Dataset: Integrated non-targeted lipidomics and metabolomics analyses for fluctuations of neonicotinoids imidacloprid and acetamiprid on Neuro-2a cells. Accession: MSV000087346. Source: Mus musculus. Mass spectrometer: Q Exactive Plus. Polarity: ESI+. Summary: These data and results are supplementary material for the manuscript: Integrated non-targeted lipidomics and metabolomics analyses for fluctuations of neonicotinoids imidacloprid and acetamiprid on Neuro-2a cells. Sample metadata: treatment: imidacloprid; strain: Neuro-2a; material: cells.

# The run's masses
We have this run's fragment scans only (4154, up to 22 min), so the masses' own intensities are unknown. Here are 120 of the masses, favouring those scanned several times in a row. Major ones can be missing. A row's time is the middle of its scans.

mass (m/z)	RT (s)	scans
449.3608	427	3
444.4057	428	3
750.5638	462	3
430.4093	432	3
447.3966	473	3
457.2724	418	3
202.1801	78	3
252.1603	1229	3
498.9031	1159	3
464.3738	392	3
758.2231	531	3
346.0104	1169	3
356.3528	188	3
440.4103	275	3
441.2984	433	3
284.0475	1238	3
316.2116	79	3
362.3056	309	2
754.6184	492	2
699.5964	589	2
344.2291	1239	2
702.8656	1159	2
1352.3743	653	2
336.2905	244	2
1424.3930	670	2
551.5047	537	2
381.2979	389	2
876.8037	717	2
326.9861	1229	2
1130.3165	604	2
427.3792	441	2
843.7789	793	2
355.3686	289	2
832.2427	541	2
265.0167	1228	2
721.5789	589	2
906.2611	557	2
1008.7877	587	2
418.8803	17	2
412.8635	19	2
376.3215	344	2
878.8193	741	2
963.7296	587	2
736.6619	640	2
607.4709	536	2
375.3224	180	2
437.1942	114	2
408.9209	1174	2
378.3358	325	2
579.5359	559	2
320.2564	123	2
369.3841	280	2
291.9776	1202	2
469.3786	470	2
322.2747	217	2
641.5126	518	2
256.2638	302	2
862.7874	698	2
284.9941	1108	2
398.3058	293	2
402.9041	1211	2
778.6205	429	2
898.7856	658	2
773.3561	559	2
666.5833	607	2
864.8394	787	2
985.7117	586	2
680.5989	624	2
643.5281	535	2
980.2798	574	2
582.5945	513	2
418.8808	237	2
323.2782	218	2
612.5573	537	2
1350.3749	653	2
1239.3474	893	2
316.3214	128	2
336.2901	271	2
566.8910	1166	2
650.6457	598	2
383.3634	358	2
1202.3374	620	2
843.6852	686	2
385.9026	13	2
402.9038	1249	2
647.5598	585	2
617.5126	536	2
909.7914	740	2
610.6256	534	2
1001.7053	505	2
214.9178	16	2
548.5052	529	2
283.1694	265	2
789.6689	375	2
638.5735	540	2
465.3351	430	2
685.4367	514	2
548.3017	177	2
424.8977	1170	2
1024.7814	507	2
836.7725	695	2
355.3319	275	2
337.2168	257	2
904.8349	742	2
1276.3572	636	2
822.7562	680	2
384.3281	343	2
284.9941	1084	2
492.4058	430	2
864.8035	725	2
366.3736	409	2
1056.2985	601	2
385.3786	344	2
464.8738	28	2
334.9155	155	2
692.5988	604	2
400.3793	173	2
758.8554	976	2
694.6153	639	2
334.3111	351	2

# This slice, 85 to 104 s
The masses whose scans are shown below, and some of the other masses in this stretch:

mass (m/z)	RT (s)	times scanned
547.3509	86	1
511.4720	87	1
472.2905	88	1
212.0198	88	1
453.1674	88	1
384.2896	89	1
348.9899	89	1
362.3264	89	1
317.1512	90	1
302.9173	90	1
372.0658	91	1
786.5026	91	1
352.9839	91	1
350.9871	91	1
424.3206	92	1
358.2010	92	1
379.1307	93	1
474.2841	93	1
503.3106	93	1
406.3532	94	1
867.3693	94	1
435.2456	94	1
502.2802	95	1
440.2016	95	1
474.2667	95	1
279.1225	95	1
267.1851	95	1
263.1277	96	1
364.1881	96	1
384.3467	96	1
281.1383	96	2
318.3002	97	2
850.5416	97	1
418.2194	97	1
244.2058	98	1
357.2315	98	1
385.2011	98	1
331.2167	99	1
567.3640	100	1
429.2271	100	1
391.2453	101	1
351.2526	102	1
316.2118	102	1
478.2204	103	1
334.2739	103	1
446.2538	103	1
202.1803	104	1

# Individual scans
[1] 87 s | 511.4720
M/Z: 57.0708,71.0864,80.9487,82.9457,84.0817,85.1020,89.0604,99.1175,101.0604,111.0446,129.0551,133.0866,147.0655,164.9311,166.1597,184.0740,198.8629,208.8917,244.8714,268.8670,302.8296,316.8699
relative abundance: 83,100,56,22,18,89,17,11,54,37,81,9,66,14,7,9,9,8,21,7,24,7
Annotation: Low-mass fragments fit 166.1597 C11H20N+, 133.0866 C6H13O3+, 111.0446 C6H7O2+, 101.0604 C5H9O2+, 99.1175 C7H15+, 89.0604 C4H9O2+, 85.1020 C6H13+, 84.0817 C5H10N+, 71.0864 C5H11+, 57.0708 C4H9+. No formula scored well. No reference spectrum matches.

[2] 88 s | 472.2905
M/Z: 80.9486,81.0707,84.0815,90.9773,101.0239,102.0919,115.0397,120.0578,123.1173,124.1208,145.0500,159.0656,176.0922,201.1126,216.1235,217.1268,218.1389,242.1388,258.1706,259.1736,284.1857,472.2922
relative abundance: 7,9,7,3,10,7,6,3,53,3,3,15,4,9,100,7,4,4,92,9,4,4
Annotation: Tentative formulas, best first: C24H42NO8+, score 0.74. Assuming C24H42NO8+: fragments: 284.1857 C15H26NO4+, 258.1706 C13H24NO4+, 242.1388 C12H20NO4+, 218.1389 C10H20NO4+, 216.1235 C10H18NO4+, 201.1126 C10H17O4+, 176.0922 C7H14NO4+, 159.0656 C7H11O4+, 115.0397 C5H7O3+, 101.0239 C4H5O3+, 81.0707 C6H9+. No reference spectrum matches.

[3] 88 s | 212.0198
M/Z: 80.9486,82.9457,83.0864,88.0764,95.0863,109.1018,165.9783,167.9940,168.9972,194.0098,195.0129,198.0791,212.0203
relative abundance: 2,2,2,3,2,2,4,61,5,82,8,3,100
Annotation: Likely 2-(1,3-benzothiazol-2-ylsulfanyl)ethanol, OCCSc1nc2ccccc2s1 (C9H9NOS2, [M+H]+). Confidence 0.78. Likely class: Benzothiazoles.
Structure candidates for C9H9NOS2 [M+H]+, most likely first:
0.78 2-(1,3-benzothiazol-2-ylsulfanyl)ethanol, OCCSc1nc2ccccc2s1
0.22 not listed
Annotated peaks:
m/z 165.9783 C7H4NS2+ loss of C2H6O
m/z 167.9940 C7H6NS2+ loss of C2H4O
m/z 194.0098 C9H8NS2+ loss of H2O
m/z 212.0203 precursor

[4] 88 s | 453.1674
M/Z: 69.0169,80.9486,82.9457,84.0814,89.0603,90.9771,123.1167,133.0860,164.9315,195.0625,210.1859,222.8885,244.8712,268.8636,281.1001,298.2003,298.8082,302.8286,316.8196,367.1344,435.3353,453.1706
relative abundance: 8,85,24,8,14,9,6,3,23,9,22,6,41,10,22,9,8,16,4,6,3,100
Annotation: Low-mass fragments fit 89.0603 C4H9O2+, 84.0814 C5H10N+. No formula scored well. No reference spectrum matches.

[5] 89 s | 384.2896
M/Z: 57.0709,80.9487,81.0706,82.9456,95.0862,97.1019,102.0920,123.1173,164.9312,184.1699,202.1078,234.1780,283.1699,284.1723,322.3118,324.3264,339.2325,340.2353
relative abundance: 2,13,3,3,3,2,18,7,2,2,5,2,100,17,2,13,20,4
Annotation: Composition C25H38NO2+; not identified further. Confidence 0.95. Likely class: Benzene and substituted derivatives. A better scan would help confirm this.
Annotated peaks:
m/z 102.0920 C5H12NO+
m/z 283.1699 C19H23O2+
m/z 339.2325 C23H31O2+ loss of C2H7N

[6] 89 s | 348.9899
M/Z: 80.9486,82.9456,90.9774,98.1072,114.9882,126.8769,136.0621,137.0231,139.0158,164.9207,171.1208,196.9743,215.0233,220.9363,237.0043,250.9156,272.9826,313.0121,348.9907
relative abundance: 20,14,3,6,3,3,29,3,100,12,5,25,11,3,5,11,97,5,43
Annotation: [M+Na]+ of C9H18Cl3O4P; best candidate, uncertain: Tris(1-chloro-2-propyl)phosphate, CC(CCl)OP(=O)(OC(C)CCl)OC(C)CCl.

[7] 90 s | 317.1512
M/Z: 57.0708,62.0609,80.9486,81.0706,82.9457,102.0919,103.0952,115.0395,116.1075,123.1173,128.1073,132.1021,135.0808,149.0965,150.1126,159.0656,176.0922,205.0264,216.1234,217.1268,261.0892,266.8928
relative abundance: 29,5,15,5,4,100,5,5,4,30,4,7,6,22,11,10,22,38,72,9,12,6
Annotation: Neutral losses: C4H8 to 261.0892. Low-mass fragments fit 150.1126 C6H16NO3+, 102.0919 C5H12NO+, 57.0708 C4H9+. Tentative formulas, best first: C17H21N2O4+, score 0.11. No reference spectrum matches.

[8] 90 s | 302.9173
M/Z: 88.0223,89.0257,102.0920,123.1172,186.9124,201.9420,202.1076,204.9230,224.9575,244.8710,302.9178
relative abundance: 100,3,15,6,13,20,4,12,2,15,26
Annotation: Low-mass fragments fit 102.0920 C5H12NO+. No formula scored well. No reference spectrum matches.

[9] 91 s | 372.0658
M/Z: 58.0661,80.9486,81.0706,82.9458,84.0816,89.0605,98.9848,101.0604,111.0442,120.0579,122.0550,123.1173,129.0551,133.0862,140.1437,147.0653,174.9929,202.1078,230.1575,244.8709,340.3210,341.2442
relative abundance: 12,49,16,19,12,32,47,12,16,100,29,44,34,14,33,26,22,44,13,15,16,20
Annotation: Low-mass fragments fit 140.1437 C9H18N+, 101.0604 C5H9O2+, 89.0605 C4H9O2+, 84.0816 C5H10N+, 81.0706 C6H9+, 58.0661 C3H8N+. No formula scored well. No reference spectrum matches.

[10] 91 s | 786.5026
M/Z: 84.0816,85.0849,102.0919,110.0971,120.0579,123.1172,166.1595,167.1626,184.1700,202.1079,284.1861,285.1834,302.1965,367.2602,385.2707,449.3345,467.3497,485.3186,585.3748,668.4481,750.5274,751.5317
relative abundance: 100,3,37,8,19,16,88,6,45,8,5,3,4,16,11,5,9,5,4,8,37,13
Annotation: Neutral losses: HCl to 750.5274. Low-mass fragments fit 166.1595 C11H20N+, 110.0971 C7H12N+, 102.0919 C5H12NO+, 84.0816 C5H10N+. No formula scored well. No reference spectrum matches.

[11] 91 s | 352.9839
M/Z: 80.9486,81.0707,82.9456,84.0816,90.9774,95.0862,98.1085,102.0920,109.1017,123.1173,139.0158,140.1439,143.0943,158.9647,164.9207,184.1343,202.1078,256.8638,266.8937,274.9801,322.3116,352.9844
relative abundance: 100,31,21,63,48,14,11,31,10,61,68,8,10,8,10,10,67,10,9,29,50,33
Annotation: Reads as inorganic or metal-containing ion. A better scan would help confirm this. Confidence 0.78.

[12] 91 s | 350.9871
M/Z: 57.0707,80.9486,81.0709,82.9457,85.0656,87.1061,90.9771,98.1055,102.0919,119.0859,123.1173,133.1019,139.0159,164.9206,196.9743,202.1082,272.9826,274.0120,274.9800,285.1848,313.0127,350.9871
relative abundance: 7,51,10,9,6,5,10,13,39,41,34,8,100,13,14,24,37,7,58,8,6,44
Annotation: Ion formula probably C9H18Cl3NaO4P+. What was isolated is the M+2 isotope of that ion.

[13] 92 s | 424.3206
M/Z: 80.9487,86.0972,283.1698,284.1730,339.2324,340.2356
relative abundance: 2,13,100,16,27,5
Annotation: Tentative formulas, best first: C28H42NO2+, score 0.63. Assuming C28H42NO2+: peaks explained: 339.2324 C23H31O2+, 283.1698 C19H23O2+, 86.0972 C5H12N+. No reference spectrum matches.

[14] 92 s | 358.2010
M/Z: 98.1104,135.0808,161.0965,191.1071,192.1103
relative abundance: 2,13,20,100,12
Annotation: Bisphenol A diglycidyl ether, CC(C)(c1ccc(OCC2CO2)cc1)c1ccc(OCC2CO2)cc1; C21H24O4, [M+NH4]+. No standard was run. Confidence 0.90.
Structure candidates for C21H24O4 [M+NH4]+, most likely first:
0.90 Bisphenol A diglycidyl ether, CC(C)(c1ccc(OCC2CO2)cc1)c1ccc(OCC2CO2)cc1
0.10 not listed
Annotated peaks:
m/z 135.0808 C9H11O+
m/z 161.0965 C11H13O+
m/z 191.1071 C12H15O2+ from *C(C)(C)c1ccc(OCC2CO2)cc1

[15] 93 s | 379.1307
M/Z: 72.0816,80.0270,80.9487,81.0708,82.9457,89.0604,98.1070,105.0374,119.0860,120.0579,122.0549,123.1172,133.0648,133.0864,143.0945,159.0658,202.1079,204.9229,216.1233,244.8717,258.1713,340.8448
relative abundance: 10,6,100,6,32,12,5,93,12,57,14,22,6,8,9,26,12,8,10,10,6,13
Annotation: Comes out with scan 14, and together they fit one molecule, C21H24O4, as [M+NH4]+ there and [M+K]+ here. That would make the ion C21H24KO4+.

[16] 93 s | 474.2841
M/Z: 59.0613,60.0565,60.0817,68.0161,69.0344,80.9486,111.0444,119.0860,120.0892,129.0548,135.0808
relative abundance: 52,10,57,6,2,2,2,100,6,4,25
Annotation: Low-mass fragments fit 119.0860 C9H11+, 60.0817 C3H10N+, 59.0613 C2H7N2+. No formula scored well. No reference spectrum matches.

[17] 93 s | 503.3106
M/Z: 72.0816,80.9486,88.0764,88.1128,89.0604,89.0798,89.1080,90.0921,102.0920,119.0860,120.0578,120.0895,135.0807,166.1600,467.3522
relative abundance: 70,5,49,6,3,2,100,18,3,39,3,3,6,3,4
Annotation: Low-mass fragments fit 119.0860 C9H11+, 90.0921 C4H12NO+, 89.1080 C4H13N2+, 88.1128 C5H14N+, 88.0764 C4H10NO+, 72.0816 C4H10N+. Tentative formulas, best first: C28H43N2O6+, score 0.10. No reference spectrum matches.

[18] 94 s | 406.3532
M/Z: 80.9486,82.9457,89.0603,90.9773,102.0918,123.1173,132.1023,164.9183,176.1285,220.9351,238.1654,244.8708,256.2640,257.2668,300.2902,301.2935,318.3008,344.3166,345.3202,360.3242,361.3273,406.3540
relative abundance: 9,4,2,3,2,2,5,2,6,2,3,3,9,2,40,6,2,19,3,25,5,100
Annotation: Ion formula probably C22H48NO5+. Confidence 0.87.
Annotated peaks:
m/z 102.0918 C5H12NO+
m/z 132.1023 C6H14NO2+
m/z 176.1285 C8H18NO3+
m/z 238.1654 C10H24NO5+
m/z 256.2640 C16H34NO+
m/z 300.2902 C18H38NO2+
m/z 318.3008 C18H40NO3+ loss of C4H8O2
m/z 344.3166 C20H42NO3+ loss of C2H6O2
m/z 406.3540 precursor

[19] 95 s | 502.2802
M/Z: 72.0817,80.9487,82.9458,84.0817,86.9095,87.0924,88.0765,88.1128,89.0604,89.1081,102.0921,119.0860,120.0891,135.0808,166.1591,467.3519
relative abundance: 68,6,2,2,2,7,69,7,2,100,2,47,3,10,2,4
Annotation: Low-mass fragments fit 119.0860 C9H11+, 89.1081 C4H13N2+, 88.1128 C5H14N+, 88.0765 C4H10NO+, 87.0924 C4H11N2+, 72.0817 C4H10N+. No formula scored well. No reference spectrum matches.

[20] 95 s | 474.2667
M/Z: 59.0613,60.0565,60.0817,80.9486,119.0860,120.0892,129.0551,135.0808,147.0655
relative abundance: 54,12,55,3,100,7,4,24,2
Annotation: Low-mass fragments fit 119.0860 C9H11+, 60.0817 C3H10N+, 59.0613 C2H7N2+. No formula scored well. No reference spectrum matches.

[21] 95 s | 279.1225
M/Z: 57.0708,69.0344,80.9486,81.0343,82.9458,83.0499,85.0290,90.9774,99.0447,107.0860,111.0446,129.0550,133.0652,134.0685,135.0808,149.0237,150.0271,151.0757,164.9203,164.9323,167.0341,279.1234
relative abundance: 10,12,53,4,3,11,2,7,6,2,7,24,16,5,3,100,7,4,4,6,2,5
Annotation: C15H19O5+; most likely C15H18O5 as [M+H]+. No structure assigned. Confidence 0.80.
Annotated peaks:
m/z 57.0708 C4H9+
m/z 69.0344 C4H5O+
m/z 81.0343 C5H5O+
m/z 83.0499 C5H7O+
m/z 99.0447 C5H7O2+
m/z 111.0446 C6H7O2+
m/z 129.0550 C6H9O3+
m/z 133.0652 C9H9O+
m/z 149.0237 C8H5O3+
m/z 279.1234 precursor

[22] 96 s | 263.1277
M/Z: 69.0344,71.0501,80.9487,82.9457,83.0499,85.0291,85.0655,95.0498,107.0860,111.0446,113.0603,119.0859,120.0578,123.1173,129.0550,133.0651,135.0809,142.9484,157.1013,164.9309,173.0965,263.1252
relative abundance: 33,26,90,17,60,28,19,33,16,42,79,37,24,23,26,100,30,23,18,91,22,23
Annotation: Ion formula probably C15H19O4+. Another ion of the same compound would help confirm this. Confidence 0.64.
Annotated peaks:
m/z 69.0344 C4H5O+
m/z 71.0501 C4H7O+
m/z 83.0499 C5H7O+
m/z 85.0291 C4H5O2+
m/z 85.0655 C5H9O+
m/z 95.0498 C6H7O+
m/z 107.0860 C8H11+
m/z 111.0446 C6H7O2+
m/z 113.0603 C6H9O2+
m/z 119.0859 C9H11+
m/z 120.0578 C8H8O+•
m/z 129.0550 C6H9O3+
m/z 133.0651 C9H9O+
m/z 135.0809 C9H11O+
m/z 157.1013 C12H13+
m/z 173.0965 C12H13O+ loss of C3H6O3

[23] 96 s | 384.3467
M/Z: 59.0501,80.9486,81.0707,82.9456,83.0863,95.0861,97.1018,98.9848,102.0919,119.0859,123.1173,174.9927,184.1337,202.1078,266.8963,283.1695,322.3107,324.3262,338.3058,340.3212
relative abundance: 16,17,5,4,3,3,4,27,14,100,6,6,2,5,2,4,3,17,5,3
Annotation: Ion formula probably C23H46NO3+. A better scan would help confirm this. Confidence 0.77.
Annotated peaks:
m/z 59.0501 C3H7O+
m/z 81.0707 C6H9+
m/z 102.0919 C5H12NO+
m/z 119.0859 C9H11+
m/z 324.3262 C21H42NO+ loss of C2H4O2
m/z 338.3058 C21H40NO2+ loss of C2H6O

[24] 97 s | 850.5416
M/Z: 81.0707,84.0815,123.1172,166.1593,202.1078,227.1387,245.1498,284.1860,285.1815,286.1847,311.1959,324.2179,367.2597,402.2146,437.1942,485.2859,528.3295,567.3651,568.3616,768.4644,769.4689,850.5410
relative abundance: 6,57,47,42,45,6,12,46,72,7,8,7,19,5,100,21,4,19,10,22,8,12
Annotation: Low-mass fragments fit 166.1593 C11H20N+, 84.0815 C5H10N+, 81.0707 C6H9+. No formula scored well. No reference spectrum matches.

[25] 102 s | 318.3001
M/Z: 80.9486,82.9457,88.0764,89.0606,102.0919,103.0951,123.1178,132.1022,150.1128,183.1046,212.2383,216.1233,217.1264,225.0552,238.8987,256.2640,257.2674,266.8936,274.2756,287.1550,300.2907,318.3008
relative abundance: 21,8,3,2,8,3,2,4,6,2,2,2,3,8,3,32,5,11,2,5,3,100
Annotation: Composition C18H40NO3+; not identified further.

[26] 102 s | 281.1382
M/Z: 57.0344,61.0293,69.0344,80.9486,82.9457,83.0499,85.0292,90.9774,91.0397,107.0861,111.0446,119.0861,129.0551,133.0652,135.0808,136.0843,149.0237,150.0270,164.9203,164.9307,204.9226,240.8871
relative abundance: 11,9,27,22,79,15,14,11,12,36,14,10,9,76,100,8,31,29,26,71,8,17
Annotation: Ion formula probably C15H21O5+. Confidence 0.85.
Annotated peaks:
m/z 57.0344 C3H5O+
m/z 61.0293 C2H5O2+
m/z 69.0344 C4H5O+
m/z 83.0499 C5H7O+
m/z 85.0292 C4H5O2+
m/z 91.0397 C3H7O3+
m/z 107.0861 C8H11+
m/z 111.0446 C6H7O2+
m/z 119.0861 C9H11+
m/z 129.0551 C6H9O3+
m/z 133.0652 C9H9O+
m/z 135.0808 C9H11O+
m/z 149.0237 C8H5O3+

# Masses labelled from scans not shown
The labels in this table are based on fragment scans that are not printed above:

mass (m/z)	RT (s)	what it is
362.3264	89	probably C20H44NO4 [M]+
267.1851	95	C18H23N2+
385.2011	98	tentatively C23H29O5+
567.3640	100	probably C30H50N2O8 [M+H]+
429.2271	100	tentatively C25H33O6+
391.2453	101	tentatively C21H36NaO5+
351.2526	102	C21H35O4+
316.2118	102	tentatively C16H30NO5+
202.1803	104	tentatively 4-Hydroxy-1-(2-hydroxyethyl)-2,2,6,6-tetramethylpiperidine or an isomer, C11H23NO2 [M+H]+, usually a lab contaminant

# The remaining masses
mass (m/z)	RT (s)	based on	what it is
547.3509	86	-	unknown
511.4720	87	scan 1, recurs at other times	unknown (perhaps background, or a peak's tail)
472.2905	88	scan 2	unknown
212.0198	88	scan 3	likely 2-(1,3-benzothiazol-2-ylsulfanyl)ethanol, C9H9NOS2 [M+H]+, usually a lab contaminant
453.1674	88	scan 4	unknown
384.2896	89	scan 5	probably C25H38NO2+
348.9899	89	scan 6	tentatively Tris(1-chloro-2-propyl)phosphate, C9H18Cl3O4P [M+Na]+, usually a lab contaminant
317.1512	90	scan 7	unknown
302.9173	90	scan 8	unknown
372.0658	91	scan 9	unknown
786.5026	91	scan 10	unknown
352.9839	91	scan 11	probably an inorganic or metal-containing ion
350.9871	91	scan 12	perhaps an isotope peak of C9H18Cl3NaO4P+
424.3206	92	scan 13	unknown
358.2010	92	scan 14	Bisphenol A diglycidyl ether, C21H24O4 [M+NH4]+, usually a lab contaminant
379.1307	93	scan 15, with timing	probably [M+K]+ of the molecule that gives 358.2010 (Bisphenol A diglycidyl ether), usually a lab contaminant
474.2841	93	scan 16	unknown
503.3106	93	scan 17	unknown
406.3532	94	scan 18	tentatively C22H48NO5+
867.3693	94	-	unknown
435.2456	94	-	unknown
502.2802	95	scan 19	unknown
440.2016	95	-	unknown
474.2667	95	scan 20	unknown
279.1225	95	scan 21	probably C15H18O5 [M+H]+
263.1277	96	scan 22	tentatively C15H19O4+
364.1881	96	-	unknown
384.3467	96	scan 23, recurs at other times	tentatively C23H46NO3+ (perhaps background, or a peak's tail)
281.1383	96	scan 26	tentatively C15H21O5+
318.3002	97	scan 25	probably C18H40NO3+
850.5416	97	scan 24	unknown
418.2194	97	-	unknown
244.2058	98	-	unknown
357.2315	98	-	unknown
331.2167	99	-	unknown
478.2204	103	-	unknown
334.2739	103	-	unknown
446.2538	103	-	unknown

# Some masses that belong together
- At 92 s, 2 masses probably come from one molecule, Bisphenol A diglycidyl ether (C21H24O4), usually a lab contaminant: 358.2010 [M+NH4]+ and 379.1307 [M+K]+.